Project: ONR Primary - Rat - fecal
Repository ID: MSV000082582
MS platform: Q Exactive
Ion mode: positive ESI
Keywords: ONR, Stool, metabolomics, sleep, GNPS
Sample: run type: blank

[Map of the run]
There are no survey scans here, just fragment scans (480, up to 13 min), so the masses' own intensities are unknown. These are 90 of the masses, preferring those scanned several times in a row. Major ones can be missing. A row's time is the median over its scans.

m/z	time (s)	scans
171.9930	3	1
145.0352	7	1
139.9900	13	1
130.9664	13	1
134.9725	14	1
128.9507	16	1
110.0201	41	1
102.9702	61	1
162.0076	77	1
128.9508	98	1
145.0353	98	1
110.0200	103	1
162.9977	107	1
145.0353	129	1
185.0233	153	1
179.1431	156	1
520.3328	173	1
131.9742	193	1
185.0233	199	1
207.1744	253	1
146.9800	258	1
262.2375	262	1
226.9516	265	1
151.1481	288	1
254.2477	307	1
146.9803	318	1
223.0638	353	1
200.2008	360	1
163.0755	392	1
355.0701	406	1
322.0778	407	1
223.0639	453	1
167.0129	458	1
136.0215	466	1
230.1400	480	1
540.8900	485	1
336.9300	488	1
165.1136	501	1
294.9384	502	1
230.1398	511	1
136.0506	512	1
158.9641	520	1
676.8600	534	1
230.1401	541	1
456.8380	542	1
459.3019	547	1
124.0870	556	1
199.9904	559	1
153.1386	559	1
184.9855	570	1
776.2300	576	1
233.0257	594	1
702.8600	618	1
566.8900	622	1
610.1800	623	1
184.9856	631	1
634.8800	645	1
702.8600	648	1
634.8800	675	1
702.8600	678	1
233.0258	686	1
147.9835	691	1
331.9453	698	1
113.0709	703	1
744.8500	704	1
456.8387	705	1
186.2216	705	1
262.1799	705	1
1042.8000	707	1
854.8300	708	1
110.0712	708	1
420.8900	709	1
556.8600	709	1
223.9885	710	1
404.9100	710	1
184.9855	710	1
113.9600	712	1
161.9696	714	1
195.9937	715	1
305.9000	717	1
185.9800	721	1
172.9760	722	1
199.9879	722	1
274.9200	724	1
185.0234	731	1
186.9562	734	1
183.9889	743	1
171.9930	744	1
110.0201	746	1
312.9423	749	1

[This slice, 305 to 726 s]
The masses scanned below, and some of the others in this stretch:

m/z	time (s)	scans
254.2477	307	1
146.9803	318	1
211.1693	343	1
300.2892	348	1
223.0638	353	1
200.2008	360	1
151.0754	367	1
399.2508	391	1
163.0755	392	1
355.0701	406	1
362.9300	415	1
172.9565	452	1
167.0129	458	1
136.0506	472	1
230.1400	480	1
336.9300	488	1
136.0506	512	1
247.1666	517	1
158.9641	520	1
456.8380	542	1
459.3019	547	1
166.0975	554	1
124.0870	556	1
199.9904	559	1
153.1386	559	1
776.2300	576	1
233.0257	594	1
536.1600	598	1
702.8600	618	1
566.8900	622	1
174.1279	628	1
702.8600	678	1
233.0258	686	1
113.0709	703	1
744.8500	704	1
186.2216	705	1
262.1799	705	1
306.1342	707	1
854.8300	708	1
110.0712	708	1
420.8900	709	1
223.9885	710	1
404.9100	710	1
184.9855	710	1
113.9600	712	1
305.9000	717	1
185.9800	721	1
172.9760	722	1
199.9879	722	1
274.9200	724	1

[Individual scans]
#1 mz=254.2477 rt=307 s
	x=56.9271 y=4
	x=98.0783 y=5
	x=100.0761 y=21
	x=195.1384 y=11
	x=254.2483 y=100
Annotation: Ion formula C16H32NO+; adduct and structure open. Estimated probability 0.93.
Peak formulas, by exact mass:
- 100.0761 C5H10NO+
- 254.2483 C16H32NO+ precursor

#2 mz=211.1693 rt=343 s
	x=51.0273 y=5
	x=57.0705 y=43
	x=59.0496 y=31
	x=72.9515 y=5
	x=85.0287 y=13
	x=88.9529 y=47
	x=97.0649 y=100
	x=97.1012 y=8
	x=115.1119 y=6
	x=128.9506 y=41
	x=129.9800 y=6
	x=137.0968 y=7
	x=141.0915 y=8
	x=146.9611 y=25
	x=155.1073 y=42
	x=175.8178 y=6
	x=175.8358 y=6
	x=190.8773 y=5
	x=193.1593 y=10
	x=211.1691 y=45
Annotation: Likely formula C13H22O2 ([M+H]+, ion C13H23O2+). Estimated probability 0.90.
Peak formulas, by exact mass:
- 57.0705 C4H9+
- 59.0496 C3H7O+
- 85.0287 C4H5O2+
- 97.0649 C6H9O+
- 97.1012 C7H13+
- 115.1119 C7H15O+ (C6H8O lost)
- 137.0968 C9H13O+ (C4H10O lost)
- 141.0915 C8H13O2+ (C5H10 lost)
- 155.1073 C9H15O2+ (C4H8 lost)
- 193.1593 C13H21O+ (H2O lost)
- 211.1691 C13H23O2+ precursor

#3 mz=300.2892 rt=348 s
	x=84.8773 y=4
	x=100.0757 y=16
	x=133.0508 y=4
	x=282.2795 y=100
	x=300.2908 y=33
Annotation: Likely formula C18H37NO2 ([M+H]+, ion C18H38NO2+). Estimated probability 0.75.
Peak formulas, by exact mass:
- 100.0757 C5H10NO+
- 282.2795 C18H36NO+ (H2O lost)
- 300.2908 C18H38NO2+ precursor

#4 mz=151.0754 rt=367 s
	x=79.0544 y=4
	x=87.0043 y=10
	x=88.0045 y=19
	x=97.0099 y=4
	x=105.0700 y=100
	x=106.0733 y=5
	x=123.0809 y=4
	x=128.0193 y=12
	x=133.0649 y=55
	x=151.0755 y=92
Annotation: Likely formula C9H10O2 ([M+H]+, ion C9H11O2+). Estimated probability 0.99.
Peak formulas, by exact mass:
- 105.0700 C8H9+ (CH2O2 lost)
- 133.0649 C9H9O+ (H2O lost)
- 151.0755 C9H11O2+ precursor

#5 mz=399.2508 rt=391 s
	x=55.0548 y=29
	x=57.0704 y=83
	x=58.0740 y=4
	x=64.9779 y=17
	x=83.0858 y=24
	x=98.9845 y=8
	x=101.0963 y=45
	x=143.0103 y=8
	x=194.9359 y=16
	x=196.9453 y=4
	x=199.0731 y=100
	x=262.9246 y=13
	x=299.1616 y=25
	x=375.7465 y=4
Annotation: Ion formula C18H40O7P+; adduct and structure open. Estimated probability 1.00.
Peak formulas, by exact mass:
- 55.0548 C4H7+
- 57.0704 C4H9+
- 83.0858 C6H11+
- 98.9845 H4O4P+
- 101.0963 C6H13O+
- 143.0103 C2H8O5P+
- 199.0731 C6H16O5P+
- 299.1616 C12H28O6P+

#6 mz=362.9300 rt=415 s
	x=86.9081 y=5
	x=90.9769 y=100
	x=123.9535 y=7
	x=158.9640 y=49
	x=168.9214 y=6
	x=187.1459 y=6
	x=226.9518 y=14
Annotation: Likely salt cluster ion. Estimated probability 0.97.

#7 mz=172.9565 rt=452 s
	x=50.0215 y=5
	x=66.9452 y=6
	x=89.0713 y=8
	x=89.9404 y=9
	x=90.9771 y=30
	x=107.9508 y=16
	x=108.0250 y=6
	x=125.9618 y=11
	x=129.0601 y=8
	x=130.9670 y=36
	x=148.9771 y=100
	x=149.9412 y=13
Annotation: Likely inorganic or metal-containing ion. Estimated probability 0.80.

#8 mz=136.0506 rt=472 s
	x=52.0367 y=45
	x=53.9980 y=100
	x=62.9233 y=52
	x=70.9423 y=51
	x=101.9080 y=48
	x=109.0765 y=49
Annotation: Ion formula probably C6H6N3O+.

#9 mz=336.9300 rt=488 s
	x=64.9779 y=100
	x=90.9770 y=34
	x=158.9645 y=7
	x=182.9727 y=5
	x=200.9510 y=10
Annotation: Likely inorganic or metal-containing ion. Estimated probability 0.80.

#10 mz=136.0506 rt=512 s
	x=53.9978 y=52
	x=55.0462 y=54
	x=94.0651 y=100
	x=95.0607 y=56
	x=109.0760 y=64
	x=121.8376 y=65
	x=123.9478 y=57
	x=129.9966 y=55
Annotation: Ion formula probably C6H6N3O+. A better scan would help confirm this.

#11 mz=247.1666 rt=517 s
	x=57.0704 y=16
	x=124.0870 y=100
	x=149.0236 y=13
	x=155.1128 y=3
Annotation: Ion formula C12H19N6+; adduct and structure open. A better scan would help confirm this. Estimated probability 0.95.
Peak formulas, by exact mass:
- 57.0704 C4H9+
- 124.0870 C6H10N3+

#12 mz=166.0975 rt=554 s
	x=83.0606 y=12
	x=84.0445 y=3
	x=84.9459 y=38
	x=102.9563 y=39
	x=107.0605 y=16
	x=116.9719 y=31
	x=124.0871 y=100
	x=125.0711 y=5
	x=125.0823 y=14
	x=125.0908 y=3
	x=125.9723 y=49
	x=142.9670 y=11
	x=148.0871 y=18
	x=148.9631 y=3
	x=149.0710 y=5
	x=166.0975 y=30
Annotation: Likely formula C8H11N3O ([M+H]+, ion C8H12N3O+).

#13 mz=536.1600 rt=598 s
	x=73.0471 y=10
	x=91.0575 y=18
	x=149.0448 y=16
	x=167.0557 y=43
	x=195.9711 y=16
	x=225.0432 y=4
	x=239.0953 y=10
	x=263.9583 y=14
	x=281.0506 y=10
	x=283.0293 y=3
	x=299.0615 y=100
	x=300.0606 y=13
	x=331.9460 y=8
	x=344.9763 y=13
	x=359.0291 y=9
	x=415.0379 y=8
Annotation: Likely siloxane background ion. Estimated probability 0.95.

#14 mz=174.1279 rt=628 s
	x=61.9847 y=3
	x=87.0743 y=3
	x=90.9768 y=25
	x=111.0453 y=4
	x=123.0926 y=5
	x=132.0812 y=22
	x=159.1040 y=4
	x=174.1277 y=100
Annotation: Ion formula probably C12H16N+.

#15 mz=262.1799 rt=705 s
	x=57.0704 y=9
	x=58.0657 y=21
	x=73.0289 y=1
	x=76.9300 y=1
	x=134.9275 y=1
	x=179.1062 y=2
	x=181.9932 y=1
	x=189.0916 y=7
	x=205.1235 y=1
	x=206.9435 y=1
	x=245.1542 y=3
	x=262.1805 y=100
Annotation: Ion formula C16H24NO2+; adduct and structure open. Estimated probability 1.00.
Peak formulas, by exact mass:
- 57.0704 C4H9+
- 58.0657 C3H8N+
- 73.0289 C3H5O2+
- 179.1062 C11H15O2+ (C5H9N lost)
- 189.0916 C12H13O2+ (C4H11N lost)
- 205.1235 C13H17O2+ (C3H7N lost)
- 245.1542 C16H21O2+ (NH3 lost)
- 262.1805 C16H24NO2+ precursor

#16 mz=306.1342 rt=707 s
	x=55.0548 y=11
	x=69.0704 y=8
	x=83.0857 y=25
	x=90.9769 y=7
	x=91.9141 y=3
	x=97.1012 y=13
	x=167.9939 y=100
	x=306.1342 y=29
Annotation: Ion formula probably C17H24NS2+. Estimated probability 0.51.
Peak formulas, by exact mass:
- 55.0548 C4H7+
- 69.0704 C5H9+
- 83.0857 C6H11+
- 97.1012 C7H13+
- 167.9939 C7H6NS2+
- 306.1342 C17H24NS2+ precursor

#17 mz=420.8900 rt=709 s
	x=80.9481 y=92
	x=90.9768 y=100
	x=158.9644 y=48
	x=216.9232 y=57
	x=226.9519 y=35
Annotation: Likely inorganic or metal-containing ion. Estimated probability 0.80.

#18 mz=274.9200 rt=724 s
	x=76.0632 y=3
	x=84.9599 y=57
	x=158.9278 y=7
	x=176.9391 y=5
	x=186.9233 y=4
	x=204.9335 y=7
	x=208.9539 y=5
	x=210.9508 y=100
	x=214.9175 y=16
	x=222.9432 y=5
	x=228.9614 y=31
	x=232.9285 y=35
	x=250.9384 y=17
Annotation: Likely inorganic or metal-containing ion. Estimated probability 0.80.

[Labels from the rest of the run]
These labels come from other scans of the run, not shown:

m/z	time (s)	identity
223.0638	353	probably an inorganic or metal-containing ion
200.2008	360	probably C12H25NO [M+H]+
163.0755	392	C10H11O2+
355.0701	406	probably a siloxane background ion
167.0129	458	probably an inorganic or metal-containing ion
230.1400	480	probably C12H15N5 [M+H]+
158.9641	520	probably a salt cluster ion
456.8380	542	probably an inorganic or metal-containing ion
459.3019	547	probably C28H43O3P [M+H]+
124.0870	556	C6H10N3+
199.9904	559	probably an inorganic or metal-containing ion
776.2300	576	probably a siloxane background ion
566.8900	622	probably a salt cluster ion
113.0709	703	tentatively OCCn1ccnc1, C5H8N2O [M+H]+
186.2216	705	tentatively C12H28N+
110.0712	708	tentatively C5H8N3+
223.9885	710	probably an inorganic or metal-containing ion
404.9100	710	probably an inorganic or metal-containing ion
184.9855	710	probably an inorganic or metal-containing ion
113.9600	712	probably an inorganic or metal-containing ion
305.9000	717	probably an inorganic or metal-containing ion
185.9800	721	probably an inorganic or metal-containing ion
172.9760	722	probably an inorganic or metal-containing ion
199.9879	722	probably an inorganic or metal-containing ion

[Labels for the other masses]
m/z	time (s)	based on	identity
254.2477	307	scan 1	C16H32NO+
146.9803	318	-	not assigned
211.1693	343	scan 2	probably C13H22O2 [M+H]+
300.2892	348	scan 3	probably C18H37NO2 [M+H]+
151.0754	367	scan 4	probably C9H10O2 [M+H]+
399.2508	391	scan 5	C18H40O7P+
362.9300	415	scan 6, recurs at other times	probably a salt cluster ion (perhaps background, or a peak's tail)
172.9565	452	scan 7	probably an inorganic or metal-containing ion
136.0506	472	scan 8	tentatively C6H6N3O+
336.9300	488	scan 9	probably an inorganic or metal-containing ion
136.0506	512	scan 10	tentatively C6H6N3O+
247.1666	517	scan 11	probably C12H19N6+
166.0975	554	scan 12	probably C8H11N3O [M+H]+
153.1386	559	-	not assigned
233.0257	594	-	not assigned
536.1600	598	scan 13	probably a siloxane background ion
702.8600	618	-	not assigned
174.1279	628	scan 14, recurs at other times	tentatively C12H16N+ (perhaps background, or a peak's tail)
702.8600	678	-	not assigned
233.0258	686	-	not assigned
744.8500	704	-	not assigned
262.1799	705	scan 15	C16H24NO2+
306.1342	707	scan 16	tentatively C17H24NS2+
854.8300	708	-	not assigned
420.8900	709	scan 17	probably an inorganic or metal-containing ion
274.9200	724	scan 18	probably an inorganic or metal-containing ion